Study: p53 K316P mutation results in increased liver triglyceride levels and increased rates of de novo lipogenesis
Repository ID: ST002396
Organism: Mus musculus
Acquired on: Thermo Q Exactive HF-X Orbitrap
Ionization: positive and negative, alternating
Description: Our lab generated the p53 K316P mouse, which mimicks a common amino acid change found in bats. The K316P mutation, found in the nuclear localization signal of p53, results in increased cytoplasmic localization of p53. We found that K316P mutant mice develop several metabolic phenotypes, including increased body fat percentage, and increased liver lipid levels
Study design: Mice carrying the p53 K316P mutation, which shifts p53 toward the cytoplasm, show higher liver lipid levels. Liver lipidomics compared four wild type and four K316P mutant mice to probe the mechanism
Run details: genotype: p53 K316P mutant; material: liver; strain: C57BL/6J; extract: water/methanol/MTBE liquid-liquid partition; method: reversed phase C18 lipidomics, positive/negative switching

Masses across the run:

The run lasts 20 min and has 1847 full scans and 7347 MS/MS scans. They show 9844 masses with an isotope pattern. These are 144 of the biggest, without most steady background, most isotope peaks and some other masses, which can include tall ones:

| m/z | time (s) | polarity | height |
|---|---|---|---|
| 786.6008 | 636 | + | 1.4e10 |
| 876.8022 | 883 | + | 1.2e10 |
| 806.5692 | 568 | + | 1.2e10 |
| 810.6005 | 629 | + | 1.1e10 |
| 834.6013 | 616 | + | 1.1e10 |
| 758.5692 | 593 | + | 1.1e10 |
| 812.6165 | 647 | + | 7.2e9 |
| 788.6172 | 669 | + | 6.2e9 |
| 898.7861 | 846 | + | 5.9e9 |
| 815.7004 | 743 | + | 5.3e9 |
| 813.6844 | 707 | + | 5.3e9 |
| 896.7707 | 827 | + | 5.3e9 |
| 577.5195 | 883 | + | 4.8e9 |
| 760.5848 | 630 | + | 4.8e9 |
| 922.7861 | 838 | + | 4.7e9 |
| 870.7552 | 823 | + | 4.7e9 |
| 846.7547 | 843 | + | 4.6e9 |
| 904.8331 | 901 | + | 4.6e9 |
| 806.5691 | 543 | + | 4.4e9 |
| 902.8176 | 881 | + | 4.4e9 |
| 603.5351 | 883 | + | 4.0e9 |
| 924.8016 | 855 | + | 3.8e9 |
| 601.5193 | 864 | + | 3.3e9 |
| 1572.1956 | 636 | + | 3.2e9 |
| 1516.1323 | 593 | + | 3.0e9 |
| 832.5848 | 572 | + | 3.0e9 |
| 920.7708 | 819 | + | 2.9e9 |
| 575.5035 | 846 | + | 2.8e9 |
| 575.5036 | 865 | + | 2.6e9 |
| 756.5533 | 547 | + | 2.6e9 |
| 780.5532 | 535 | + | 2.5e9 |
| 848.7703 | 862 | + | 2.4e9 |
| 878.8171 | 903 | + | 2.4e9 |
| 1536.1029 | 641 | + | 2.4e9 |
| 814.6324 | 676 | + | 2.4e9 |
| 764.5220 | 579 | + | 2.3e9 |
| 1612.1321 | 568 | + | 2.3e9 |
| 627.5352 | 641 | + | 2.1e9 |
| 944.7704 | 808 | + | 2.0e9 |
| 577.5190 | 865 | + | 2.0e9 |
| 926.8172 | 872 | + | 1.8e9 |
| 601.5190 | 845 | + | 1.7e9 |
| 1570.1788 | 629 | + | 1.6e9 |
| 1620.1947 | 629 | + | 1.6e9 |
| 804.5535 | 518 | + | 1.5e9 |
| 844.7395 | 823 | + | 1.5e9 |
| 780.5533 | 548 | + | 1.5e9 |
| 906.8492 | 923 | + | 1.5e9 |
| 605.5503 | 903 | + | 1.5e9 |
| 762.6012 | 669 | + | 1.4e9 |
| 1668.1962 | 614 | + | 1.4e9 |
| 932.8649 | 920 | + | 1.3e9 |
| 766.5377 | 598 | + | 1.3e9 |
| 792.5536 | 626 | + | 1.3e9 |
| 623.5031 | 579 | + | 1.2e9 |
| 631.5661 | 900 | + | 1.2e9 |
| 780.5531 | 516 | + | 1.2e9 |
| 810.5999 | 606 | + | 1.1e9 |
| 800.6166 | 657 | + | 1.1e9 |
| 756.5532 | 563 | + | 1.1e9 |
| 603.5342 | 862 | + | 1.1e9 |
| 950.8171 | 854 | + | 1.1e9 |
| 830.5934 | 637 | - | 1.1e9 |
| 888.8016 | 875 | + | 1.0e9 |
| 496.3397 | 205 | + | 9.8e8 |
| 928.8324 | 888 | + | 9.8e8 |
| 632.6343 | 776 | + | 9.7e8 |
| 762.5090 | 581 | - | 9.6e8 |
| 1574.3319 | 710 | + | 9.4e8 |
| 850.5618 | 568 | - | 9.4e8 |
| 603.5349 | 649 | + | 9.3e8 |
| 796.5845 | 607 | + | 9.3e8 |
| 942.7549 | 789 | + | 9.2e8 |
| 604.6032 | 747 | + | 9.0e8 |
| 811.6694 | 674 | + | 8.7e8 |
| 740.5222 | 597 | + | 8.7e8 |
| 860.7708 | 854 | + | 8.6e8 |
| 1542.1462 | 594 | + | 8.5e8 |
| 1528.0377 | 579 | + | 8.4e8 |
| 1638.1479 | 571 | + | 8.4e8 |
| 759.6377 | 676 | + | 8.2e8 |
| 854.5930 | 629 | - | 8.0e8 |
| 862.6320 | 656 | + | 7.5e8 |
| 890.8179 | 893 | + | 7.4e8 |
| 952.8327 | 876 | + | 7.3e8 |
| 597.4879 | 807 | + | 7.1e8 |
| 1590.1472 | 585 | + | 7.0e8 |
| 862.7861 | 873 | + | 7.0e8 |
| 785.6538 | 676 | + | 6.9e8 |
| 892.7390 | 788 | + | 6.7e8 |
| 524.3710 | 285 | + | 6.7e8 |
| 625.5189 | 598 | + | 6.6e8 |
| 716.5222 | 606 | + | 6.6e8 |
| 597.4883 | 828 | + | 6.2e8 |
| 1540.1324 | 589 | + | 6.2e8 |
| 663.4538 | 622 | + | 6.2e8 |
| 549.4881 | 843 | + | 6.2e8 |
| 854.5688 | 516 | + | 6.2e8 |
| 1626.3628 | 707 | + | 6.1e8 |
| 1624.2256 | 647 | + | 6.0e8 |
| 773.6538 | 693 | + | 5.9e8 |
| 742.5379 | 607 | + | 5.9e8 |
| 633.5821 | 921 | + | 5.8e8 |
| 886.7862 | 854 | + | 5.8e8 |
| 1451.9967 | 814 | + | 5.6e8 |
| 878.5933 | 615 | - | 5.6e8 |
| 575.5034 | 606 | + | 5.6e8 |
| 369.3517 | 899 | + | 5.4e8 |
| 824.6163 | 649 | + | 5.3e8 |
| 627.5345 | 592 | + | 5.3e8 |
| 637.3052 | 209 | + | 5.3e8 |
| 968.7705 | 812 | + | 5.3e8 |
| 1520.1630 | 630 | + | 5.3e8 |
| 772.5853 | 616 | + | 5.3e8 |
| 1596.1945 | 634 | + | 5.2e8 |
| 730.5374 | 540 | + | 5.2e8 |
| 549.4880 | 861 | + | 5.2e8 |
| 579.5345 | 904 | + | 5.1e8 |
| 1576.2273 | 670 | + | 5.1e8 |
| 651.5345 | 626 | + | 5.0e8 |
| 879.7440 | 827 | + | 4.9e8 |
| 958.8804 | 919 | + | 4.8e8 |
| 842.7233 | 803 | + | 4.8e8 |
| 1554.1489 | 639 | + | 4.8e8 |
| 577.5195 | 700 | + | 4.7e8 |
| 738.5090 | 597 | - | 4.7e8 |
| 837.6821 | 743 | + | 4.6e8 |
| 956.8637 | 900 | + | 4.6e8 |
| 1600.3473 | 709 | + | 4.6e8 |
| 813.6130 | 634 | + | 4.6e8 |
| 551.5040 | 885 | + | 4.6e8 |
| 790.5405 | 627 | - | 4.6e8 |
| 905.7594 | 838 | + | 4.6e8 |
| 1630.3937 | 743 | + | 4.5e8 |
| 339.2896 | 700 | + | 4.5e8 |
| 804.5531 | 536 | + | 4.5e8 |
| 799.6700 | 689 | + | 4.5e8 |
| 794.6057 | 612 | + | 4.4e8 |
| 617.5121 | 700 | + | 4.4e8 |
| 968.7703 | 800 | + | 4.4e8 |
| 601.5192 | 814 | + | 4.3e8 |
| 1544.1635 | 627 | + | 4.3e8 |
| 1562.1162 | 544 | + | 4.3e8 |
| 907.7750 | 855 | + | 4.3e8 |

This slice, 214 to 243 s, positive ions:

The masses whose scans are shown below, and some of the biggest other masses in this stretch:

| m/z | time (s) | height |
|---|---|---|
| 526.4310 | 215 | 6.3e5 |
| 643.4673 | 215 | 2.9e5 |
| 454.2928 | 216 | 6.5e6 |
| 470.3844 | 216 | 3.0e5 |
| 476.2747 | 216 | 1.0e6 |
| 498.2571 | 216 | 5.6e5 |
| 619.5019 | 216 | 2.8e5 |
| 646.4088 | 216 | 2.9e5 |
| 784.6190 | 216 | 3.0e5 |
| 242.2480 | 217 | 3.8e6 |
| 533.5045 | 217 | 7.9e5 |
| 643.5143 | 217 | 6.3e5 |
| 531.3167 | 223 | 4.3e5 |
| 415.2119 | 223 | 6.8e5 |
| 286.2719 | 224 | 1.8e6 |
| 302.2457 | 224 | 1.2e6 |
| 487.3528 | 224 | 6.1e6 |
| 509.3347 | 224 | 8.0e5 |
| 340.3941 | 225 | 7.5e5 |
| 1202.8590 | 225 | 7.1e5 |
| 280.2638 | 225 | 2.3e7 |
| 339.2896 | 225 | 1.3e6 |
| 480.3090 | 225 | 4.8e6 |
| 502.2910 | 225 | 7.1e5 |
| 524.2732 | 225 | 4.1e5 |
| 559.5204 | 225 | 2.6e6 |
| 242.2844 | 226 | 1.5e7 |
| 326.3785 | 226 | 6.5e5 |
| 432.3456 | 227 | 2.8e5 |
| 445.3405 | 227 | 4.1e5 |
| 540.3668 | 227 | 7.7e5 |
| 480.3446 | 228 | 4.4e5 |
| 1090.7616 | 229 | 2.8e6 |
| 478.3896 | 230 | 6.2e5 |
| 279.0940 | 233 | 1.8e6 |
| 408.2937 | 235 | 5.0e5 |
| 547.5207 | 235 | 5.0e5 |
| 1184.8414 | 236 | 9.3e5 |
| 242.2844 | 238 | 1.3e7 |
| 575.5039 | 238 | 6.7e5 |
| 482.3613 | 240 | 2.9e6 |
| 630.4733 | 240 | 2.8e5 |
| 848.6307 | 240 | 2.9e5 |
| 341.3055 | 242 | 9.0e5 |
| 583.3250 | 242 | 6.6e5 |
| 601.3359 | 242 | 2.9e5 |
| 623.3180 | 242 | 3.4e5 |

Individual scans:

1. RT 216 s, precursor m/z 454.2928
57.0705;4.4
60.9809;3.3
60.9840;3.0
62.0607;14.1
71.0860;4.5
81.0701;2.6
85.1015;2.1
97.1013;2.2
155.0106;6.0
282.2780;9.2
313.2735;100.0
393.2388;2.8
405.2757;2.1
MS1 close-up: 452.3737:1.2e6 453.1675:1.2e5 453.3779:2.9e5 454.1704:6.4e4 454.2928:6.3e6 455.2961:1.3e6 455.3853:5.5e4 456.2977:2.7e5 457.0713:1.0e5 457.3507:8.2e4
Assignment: Fragments are those of a lysophosphatidylethanolamine. Mass fits LPE 16:0, C21H44NO7P, as [M+H]+. The spectrum gives chain length, not branching or attachment site.
Annotated peaks: m/z 313.2735 C19H37O3+; m/z 155.0106 C3H8O5P+; m/z 71.0860 C5H11+; m/z 62.0607 C2H8NO+; m/z 57.0705 C4H9+

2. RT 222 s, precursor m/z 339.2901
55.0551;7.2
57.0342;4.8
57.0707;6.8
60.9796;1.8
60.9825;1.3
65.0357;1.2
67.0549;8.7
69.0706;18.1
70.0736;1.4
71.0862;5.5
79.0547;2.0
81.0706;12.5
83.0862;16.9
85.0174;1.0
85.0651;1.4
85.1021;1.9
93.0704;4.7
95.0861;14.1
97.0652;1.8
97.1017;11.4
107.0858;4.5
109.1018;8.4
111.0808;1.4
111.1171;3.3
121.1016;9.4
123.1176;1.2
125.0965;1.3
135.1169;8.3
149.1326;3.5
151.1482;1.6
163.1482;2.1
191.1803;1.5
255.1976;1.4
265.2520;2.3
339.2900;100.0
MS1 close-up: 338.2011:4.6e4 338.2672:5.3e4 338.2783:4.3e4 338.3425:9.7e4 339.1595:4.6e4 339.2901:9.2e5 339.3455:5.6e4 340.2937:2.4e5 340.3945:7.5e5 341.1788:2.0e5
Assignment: Ion C21H39O3+, likely [M+H-H2O]+ of C21H40O4; structure open.
Annotated peaks: m/z 339.2900 C21H39O3+ precursor; m/z 191.1803 C14H23+; m/z 163.1482 C12H19+; m/z 151.1482 C11H19+; m/z 149.1326 C11H17+; m/z 135.1169 C10H15+; m/z 125.0965 C8H13O+; m/z 123.1176 C9H15+; m/z 121.1016 C9H13+; m/z 111.1171 C8H15+; m/z 111.0808 C7H11O+; m/z 109.1018 C8H13+; m/z 107.0858 C8H11+; m/z 97.1017 C7H13+; m/z 97.0652 C6H9O+; m/z 95.0861 C7H11+; m/z 93.0704 C7H9+; m/z 85.1021 C6H13+; m/z 85.0651 C5H9O+; m/z 83.0862 C6H11+; m/z 81.0706 C6H9+; m/z 79.0547 C6H7+; m/z 71.0862 C5H11+; m/z 69.0706 C5H9+; m/z 67.0549 C5H7+; m/z 57.0707 C4H9+; m/z 57.0342 C3H5O+; m/z 55.0551 C4H7+

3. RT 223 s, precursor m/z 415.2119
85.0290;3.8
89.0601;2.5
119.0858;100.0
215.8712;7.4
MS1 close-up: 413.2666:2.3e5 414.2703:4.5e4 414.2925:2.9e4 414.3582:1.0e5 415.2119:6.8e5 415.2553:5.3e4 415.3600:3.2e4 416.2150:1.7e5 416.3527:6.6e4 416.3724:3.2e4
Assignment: Ion formula probably C24H31O6+.
Annotated peaks: m/z 119.0858 C9H11+
Candidates for C24H30O6 [M+H]+, with the chance of each: Dimethyldibenzylidene sorbitol, Cc1ccc(C2OC3COC(c4ccc(C)c(C)c4)OC3C(C(O)CO)O2)cc1C (0.16); CCc1ccc(C2OC3COC(c4ccc(CC)cc4)OC3C(C(O)CO)O2)cc1 (0.05); not listed (0.79)

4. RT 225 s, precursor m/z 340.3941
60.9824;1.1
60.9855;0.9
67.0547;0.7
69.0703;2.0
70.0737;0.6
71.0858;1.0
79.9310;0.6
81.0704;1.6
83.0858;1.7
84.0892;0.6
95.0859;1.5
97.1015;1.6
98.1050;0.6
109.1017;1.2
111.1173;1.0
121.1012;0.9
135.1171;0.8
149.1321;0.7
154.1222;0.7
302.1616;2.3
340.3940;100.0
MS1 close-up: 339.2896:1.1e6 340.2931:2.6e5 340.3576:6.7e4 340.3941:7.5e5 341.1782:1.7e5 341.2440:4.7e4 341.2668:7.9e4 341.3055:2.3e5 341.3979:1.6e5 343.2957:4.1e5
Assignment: Composition C23H50N+; not identified further. This scan alone may not settle the call.

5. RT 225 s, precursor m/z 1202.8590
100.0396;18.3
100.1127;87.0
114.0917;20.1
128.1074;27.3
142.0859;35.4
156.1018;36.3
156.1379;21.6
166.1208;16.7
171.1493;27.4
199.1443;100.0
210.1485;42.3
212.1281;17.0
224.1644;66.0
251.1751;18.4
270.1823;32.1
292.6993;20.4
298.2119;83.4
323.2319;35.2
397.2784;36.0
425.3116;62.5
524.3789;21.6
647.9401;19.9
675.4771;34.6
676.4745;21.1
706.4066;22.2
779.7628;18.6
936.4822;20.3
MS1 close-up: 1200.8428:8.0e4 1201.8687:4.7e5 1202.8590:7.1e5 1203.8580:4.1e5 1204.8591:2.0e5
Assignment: Low-mass fragments fit 128.1074 C7H14NO+, 114.0917 C6H12NO+, 100.1127 C6H14N+, 100.0396 C4H6NO2+.

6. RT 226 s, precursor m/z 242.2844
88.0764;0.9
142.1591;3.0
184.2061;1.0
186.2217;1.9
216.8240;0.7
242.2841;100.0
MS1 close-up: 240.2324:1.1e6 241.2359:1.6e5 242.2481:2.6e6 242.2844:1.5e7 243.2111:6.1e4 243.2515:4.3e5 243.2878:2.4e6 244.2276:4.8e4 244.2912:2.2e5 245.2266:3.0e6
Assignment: Composition C16H36N+; not identified further.
Annotated peaks: m/z 242.2841 C16H36N+ precursor; m/z 186.2217 C12H28N+ loss of C4H8; m/z 184.2061 C12H26N+ loss of C4H10; m/z 142.1591 C9H20N+

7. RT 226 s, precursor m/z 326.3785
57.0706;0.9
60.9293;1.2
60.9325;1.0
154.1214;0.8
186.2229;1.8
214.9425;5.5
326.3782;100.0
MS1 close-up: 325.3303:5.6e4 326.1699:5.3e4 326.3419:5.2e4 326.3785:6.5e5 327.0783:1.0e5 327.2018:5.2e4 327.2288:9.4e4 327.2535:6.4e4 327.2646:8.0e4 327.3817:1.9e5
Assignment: Ion formula probably C22H48N+.

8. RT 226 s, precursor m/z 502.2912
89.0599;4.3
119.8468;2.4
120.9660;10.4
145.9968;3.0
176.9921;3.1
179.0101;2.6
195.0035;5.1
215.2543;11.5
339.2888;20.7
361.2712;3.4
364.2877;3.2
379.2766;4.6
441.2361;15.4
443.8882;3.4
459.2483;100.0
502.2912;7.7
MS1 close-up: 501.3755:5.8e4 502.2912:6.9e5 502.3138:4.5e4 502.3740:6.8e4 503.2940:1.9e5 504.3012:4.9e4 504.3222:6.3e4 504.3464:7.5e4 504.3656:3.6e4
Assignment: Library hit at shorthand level: LPE 18:1 | C23H46NO7P | [M+Na]+.
Annotated peaks: m/z 502.2912 C23H46NNaO7P+ precursor; m/z 459.2483 C21H41NaO7P+ loss of C2H5N; m/z 361.2712 C21H38NaO3+; m/z 339.2888 C19H40NaO3+; m/z 195.0035 C3H9NaO6P+; m/z 176.9921 C3H7NaO5P+

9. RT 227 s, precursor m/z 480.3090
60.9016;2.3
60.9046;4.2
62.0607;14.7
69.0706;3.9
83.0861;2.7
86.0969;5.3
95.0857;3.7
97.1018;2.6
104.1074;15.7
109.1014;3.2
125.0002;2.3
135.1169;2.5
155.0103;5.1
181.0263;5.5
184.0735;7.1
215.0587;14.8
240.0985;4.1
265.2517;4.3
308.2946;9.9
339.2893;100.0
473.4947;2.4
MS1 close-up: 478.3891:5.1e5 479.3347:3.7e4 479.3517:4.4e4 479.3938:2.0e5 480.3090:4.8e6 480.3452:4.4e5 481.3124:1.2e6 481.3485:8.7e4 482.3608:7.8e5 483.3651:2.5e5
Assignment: Comes out with scan 8, and the two masses fit one molecule, C23H46NO7P, as [M+Na]+ there and [M+H]+ here. The ion is then C23H47NO7P+.
Annotated peaks: m/z 339.2893 C21H39O3+; m/z 308.2946 C20H38NO+; m/z 184.0735 C5H15NO4P+; m/z 181.0263 C5H10O5P+; m/z 155.0103 C3H8O5P+; m/z 104.1074 C5H14NO+; m/z 86.0969 C5H12N+; m/z 62.0607 C2H8NO+

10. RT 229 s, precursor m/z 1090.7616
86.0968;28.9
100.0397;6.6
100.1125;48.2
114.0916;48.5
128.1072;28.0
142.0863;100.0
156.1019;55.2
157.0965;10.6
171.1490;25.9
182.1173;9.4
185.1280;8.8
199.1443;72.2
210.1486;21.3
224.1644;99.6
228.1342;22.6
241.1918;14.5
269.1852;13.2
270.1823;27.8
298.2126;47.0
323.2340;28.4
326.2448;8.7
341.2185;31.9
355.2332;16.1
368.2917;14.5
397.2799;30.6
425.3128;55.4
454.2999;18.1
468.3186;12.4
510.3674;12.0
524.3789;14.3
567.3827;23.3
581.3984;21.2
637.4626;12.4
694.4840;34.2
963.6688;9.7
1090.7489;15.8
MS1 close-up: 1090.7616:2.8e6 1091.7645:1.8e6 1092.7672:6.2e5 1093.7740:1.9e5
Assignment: Ion C55H100N11O11+, likely [M+H]+ of C55H99N11O11; structure open.
Annotated peaks: m/z 963.6688 C53H87N8O8+; m/z 368.2917 C20H38N3O3+; m/z 326.2448 C17H32N3O3+; m/z 323.2340 C18H31N2O3+; m/z 298.2126 C15H28N3O3+; m/z 270.1823 C13H24N3O3+; m/z 269.1852 C10H21N8O+; m/z 241.1918 C13H25N2O2+; m/z 210.1486 C10H18N4O+•; m/z 199.1443 C10H19N2O2+; m/z 171.1490 C9H19N2O+; m/z 156.1019 C8H14NO2+; m/z 142.0863 C7H12NO2+; m/z 128.1072 C7H14NO+; m/z 114.0916 C6H12NO+; m/z 100.1125 C6H14N+; m/z 100.0397 C4H6NO2+; m/z 86.0968 C5H12N+
Candidates for C55H99N11O11 [M+H]+, with the chance of each: CCC1NC(=O)CN(C)C(=O)C(C(C)C)N(C)C(=O)C(CC(C)C)N(C)C(=O)C(CC(C)C)N(C)C(=O)C(C)NC(=O)C(C)NC(=O)C(CC(C)C)N(C)C(=O)C(C(C)C)NC(=O)C(CC(C)C)N(C)C(=O)CN(C)C1=O (0.17); not listed (0.83)

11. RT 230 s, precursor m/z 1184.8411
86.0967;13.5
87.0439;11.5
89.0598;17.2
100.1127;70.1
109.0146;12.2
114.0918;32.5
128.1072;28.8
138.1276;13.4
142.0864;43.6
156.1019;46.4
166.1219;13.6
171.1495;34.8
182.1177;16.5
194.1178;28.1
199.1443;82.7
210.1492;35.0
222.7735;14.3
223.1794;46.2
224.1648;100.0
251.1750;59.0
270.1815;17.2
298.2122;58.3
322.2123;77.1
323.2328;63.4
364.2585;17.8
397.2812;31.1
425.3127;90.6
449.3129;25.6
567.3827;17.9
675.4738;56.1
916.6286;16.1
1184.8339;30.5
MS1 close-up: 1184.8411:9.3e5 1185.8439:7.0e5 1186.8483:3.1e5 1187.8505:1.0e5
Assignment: Tentatively CC=CCC(C)C=C1C(=O)NC(CC)C(=O)N(C)CC(=O)N(C)C(CC(C)C)C(=O)NC(C(C)C)C(=O)N(C)C(CC(C)C)C(=O)NC(C)C(=O)NC(C)C(=O)N(C)C(CC(C)C)C(=O)N(C)C(CC(C)C)C(=O)N(C)C(C(C)C)C(=O)N1C or a related isomer (C62H109N11O11, [M+H]+).
Annotated peaks: m/z 1184.8339 C62H110N11O11+ precursor; m/z 364.2585 C16H30N9O+; m/z 298.2122 C13H26N6O2+•; m/z 270.1815 C13H24N3O3+; m/z 251.1750 C12H21N5O+•; m/z 224.1648 C13H22NO2+; m/z 223.1794 C11H21N5+•; m/z 210.1492 C12H20NO2+; m/z 199.1443 C10H19N2O2+; m/z 194.1178 C11H16NO2+; m/z 182.1177 C10H16NO2+; m/z 171.1495 C9H19N2O+; m/z 166.1219 C8H14N4+•; m/z 156.1019 C8H14NO2+; m/z 142.0864 C7H12NO2+; m/z 138.1276 C9H16N+; m/z 128.1072 C7H14NO+; m/z 114.0918 C6H12NO+; m/z 100.1127 C6H14N+; m/z 87.0439 C4H7O2+; m/z 86.0967 C5H12N+
Candidates, with the chance of each: CC=CCC(C)C=C1C(=O)NC(CC)C(=O)N(C)CC(=O)N(C)C(CC(C)C)C(=O)NC(C(C)C)C(=O)N(C)C(CC(C)C)C(=O)NC(C)C(=O)NC(C)C(=O)N(C)C(CC(C)C)C(=O)N(C)C(CC(C)C)C(=O)N(C)C(C(C)C)C(=O)N1C as [M+H]+ (0.21); CC=CCC(C)C1CC(C)C2C(=O)N(C)C1C(=O)NC(CC)C(=O)N(C)CC(=O)N(C)C(CC(C)C)C(=O)NC(C(C)C)C(=O)N(C)C(CC(C)C)C(=O)NC(C)C(=O)NC(C)C(=O)N(C)C(CC(C)C)C(=O)N(C)C(CC(C)C)C(=O)N2C as [M+H]+ (0.05); Isocyclosporin A, CC=CCC(C)C1OC(=O)C(C(C)C)N(C)C(=O)C(CC(C)C)N(C)C(=O)C(CC(C)C)N(C)C(=O)C(C)NC(=O)C(C)NC(=O)C(CC(C)C)N(C)C(=O)C(C(C)C)NC(=O)C(CC(C)C)N(C)C(=O)CN(C)C(=O)C(CC)NC(=O)C1NC as [M+H-H2O]+ (0.03); not listed (0.71)

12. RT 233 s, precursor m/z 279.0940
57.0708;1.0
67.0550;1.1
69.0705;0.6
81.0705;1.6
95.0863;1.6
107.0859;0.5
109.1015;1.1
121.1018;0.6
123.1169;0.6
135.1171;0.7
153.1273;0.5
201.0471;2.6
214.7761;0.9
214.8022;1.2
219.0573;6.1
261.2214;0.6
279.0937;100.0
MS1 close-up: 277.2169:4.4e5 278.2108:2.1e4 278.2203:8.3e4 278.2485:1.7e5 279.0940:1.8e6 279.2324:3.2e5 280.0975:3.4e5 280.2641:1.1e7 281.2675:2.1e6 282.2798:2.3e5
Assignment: Composition C18H16OP+; not identified further.

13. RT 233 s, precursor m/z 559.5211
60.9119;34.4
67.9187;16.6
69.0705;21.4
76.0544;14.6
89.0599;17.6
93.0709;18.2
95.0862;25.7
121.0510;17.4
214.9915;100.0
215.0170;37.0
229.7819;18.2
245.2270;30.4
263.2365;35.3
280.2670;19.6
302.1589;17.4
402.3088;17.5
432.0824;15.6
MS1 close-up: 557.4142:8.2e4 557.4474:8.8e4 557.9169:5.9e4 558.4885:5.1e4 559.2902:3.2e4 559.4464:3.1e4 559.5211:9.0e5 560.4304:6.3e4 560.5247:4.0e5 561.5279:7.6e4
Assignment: Composition C36H67N2O2+; not identified further. This scan alone may not settle the call. Some main peaks are unassigned, so the spectrum may be mixed.

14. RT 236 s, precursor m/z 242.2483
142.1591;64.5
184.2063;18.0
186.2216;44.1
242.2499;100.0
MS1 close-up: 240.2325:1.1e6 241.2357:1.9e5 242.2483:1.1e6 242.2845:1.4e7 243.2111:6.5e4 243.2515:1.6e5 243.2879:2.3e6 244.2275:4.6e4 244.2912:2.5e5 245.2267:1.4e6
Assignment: Ion C15H32NO+, likely [M+H]+ of C15H31NO; structure open. The spectrum may be mixed.
Annotated peaks: m/z 242.2499 C15H32NO+ precursor; m/z 186.2216 C12H28N+ loss of C3H4O; m/z 184.2063 C12H26N+ loss of C3H6O; m/z 142.1591 C9H20N+

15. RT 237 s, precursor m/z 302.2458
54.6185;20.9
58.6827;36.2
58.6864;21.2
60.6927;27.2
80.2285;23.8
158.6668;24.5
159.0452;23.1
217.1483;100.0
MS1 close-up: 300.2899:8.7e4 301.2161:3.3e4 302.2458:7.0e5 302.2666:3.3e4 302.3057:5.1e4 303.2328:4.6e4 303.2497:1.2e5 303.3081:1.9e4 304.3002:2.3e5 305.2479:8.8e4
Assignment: Composition C18H33NNaO+; not identified further. This ion alone may not settle the call.

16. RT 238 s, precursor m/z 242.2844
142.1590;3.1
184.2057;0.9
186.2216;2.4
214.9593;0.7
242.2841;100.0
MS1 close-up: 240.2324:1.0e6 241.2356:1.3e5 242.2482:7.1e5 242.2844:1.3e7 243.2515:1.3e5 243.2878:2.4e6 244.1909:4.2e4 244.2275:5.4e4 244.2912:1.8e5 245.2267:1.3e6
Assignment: Tentatively Tetrabutylammonium, CCCC[N+](CCCC)(CCCC)CCCC or a related isomer (C16H36N, [M]+).
Annotated peaks: m/z 242.2841 C16H36N+ precursor; m/z 186.2216 C12H28N+ loss of C4H8; m/z 184.2057 C12H26N+ loss of C4H10; m/z 142.1590 C9H20N+
Candidates for C16H36N [M]+, with the chance of each: Tetrabutylammonium, CCCC[N+](CCCC)(CCCC)CCCC (0.35); not listed (0.65)

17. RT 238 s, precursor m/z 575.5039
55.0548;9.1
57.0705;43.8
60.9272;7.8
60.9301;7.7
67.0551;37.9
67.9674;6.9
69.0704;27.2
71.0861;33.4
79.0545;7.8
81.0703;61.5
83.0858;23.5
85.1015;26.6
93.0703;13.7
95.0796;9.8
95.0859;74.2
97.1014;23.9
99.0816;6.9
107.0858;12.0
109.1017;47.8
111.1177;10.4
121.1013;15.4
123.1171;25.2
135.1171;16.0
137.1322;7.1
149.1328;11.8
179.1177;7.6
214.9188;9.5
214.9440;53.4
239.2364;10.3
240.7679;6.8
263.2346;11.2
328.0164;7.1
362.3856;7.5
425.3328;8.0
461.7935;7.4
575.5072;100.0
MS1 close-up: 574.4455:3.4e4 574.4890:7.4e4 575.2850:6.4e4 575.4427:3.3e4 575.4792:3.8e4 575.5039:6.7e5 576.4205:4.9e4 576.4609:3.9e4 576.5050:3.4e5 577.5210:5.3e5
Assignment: Ion C37H67O4+, likely [M+H-H2O]+ of C37H68O5; structure open.
Annotated peaks: m/z 575.5072 C37H67O4+ precursor; m/z 149.1328 C11H17+; m/z 137.1322 C10H17+; m/z 135.1171 C10H15+; m/z 123.1171 C9H15+; m/z 121.1013 C9H13+; m/z 111.1177 C8H15+; m/z 109.1017 C8H13+; m/z 107.0858 C8H11+; m/z 99.0816 C6H11O+; m/z 97.1014 C7H13+; m/z 95.0859 C7H11+; m/z 93.0703 C7H9+; m/z 85.1015 C6H13+; m/z 83.0858 C6H11+; m/z 81.0703 C6H9+; m/z 79.0545 C6H7+; m/z 71.0861 C5H11+; m/z 69.0704 C5H9+; m/z 67.0551 C5H7+; m/z 57.0705 C4H9+; m/z 55.0548 C4H7+

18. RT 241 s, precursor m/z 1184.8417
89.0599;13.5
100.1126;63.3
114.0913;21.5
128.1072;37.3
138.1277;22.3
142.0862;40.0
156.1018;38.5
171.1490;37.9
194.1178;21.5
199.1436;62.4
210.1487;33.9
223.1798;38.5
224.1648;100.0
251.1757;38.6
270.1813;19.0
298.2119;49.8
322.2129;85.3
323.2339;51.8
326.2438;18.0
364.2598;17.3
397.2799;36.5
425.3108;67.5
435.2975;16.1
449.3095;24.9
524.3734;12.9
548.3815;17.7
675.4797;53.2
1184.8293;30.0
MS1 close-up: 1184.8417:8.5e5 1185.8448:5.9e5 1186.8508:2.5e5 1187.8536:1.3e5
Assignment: Tentatively CC=CCC(C)C=C1C(=O)NC(CC)C(=O)N(C)CC(=O)N(C)C(CC(C)C)C(=O)NC(C(C)C)C(=O)N(C)C(CC(C)C)C(=O)NC(C)C(=O)NC(C)C(=O)N(C)C(CC(C)C)C(=O)N(C)C(CC(C)C)C(=O)N(C)C(C(C)C)C(=O)N1C or a related isomer (C62H109N11O11, [M+H]+).
Annotated peaks: m/z 1184.8293 C62H110N11O11+ precursor; m/z 364.2598 C20H34N3O3+; m/z 323.2339 C18H31N2O3+; m/z 322.2129 C17H28N3O3+; m/z 298.2119 C11H24N9O+; m/z 270.1813 C13H24N3O3+; m/z 251.1757 C14H23N2O2+; m/z 224.1648 C13H22NO2+; m/z 223.1798 C11H21N5+•; m/z 194.1178 C11H16NO2+; m/z 171.1490 C9H19N2O+; m/z 156.1018 C8H14NO2+; m/z 142.0862 C7H12NO2+; m/z 138.1277 C9H16N+; m/z 128.1072 C7H14NO+; m/z 114.0913 C6H12NO+; m/z 100.1126 C6H14N+
Candidates, with the chance of each: CC=CCC(C)C=C1C(=O)NC(CC)C(=O)N(C)CC(=O)N(C)C(CC(C)C)C(=O)NC(C(C)C)C(=O)N(C)C(CC(C)C)C(=O)NC(C)C(=O)NC(C)C(=O)N(C)C(CC(C)C)C(=O)N(C)C(CC(C)C)C(=O)N(C)C(C(C)C)C(=O)N1C as [M+H]+ (0.21); CC=CCC(C)C1CC(C)C2C(=O)N(C)C1C(=O)NC(CC)C(=O)N(C)CC(=O)N(C)C(CC(C)C)C(=O)NC(C(C)C)C(=O)N(C)C(CC(C)C)C(=O)NC(C)C(=O)NC(C)C(=O)N(C)C(CC(C)C)C(=O)N(C)C(CC(C)C)C(=O)N2C as [M+H]+ (0.05); Isocyclosporin A, CC=CCC(C)C1OC(=O)C(C(C)C)N(C)C(=O)C(CC(C)C)N(C)C(=O)C(CC(C)C)N(C)C(=O)C(C)NC(=O)C(C)NC(=O)C(CC(C)C)N(C)C(=O)C(C(C)C)NC(=O)C(CC(C)C)N(C)C(=O)CN(C)C(=O)C(CC)NC(=O)C1NC as [M+H-H2O]+ (0.03); not listed (0.71)

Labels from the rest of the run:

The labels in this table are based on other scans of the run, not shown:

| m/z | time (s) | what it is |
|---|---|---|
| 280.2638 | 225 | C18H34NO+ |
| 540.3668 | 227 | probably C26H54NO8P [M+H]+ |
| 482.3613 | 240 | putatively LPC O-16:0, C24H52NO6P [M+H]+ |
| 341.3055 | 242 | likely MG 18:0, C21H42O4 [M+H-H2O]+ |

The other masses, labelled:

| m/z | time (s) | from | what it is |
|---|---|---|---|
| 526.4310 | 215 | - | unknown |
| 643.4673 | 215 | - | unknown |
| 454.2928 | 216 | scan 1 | LPE 16:0, C21H44NO7P [M+H]+ |
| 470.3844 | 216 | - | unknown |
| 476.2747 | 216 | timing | probably [M+Na]+ of the molecule that gives 454.2928 (LPE 16:0) |
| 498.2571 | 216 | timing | probably [M+2Na-H]+ of the molecule that gives 454.2928 (LPE 16:0) |
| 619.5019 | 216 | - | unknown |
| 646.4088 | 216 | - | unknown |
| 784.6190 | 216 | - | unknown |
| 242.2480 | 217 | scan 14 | probably C15H31NO [M+H]+ (the spectrum may be mixed) |
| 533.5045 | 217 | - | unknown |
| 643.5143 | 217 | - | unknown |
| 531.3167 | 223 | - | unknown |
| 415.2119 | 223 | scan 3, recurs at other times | tentatively C24H31O6+ (perhaps background, or a peak's tail) |
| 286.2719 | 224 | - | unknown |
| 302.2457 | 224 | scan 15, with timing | probably [M+Na]+ of the molecule that gives 280.2638 (C18H33NO) |
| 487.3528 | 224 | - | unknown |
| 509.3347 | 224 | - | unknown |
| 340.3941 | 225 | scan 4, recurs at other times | probably C23H50N+ (perhaps background, or a peak's tail) |
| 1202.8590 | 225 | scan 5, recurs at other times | unknown (perhaps background, or a peak's tail) |
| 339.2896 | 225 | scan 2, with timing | C21H39O3+, probably an in-source fragment of the molecule that gives 502.2910 (putatively LPE 18:1) |
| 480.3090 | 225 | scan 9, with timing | probably [M+H]+ of the molecule that gives 502.2910 (putatively LPE 18:1) |
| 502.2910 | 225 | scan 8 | putatively LPE 18:1, C23H46NO7P [M+Na]+ |
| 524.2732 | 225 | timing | probably [M+2Na-H]+ of the molecule that gives 502.2910 (putatively LPE 18:1) |
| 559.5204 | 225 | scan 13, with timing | probably [2M+H]+ of the molecule that gives 280.2638 (C18H33NO) |
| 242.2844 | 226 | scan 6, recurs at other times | C16H36N+ (perhaps background, or a peak's tail) |
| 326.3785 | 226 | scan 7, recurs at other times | tentatively C22H48N+ (perhaps background, or a peak's tail) |
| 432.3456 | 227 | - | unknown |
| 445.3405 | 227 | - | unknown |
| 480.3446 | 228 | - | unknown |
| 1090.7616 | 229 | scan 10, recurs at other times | probably C55H99N11O11 [M+H]+ (perhaps background, or a peak's tail) |
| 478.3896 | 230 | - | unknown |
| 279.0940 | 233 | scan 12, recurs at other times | probably C18H16OP+ (perhaps background, or a peak's tail) |
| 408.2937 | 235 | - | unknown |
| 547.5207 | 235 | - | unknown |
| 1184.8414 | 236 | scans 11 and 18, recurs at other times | tentatively CC=CCC(C)C=C1C(=O)NC(CC)C(=O)N(C)CC(=O)N(C)C(CC(C)C)C(=O)NC(C(C)C)C(=O)N(C)C(CC(C)C)C(=O)NC(C)C(=O)NC(C)C(=O)N(C)C(CC(C)C)C(=O)N(C)C(CC(C)C)C(=O)N(C)C(C(C)C)C(=O)N1C or an isomer, C62H109N11O11 [M+H]+ (perhaps background, or a peak's tail) |
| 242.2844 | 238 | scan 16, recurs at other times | tentatively Tetrabutylammonium or an isomer, C16H36N [M]+, usually a lab contaminant (perhaps background, or a peak's tail) |
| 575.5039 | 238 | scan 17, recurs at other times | probably C37H68O5 [M+H-H2O]+ (perhaps background, or a peak's tail) |
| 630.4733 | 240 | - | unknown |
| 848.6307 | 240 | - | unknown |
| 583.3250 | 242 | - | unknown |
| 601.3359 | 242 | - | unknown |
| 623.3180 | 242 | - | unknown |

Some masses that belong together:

- At 216 s, 3 masses probably come from one molecule, LPE 16:0 (C21H44NO7P): 454.2928 [M+H]+, 476.2747 [M+Na]+ and 498.2571 [M+2Na-H]+.
- At 225 s, 4 masses probably come from one molecule, putatively LPE 18:1 (C23H46NO7P): 502.2910 [M+Na]+, 480.3090 [M+H]+, 524.2732 [M+2Na-H]+ and 339.2896 fragment.
- At 225 s, 3 masses probably come from one molecule, C18H33NO: 280.2638 [M+H]+, 302.2457 [M+Na]+ and 559.5204 [2M+H]+.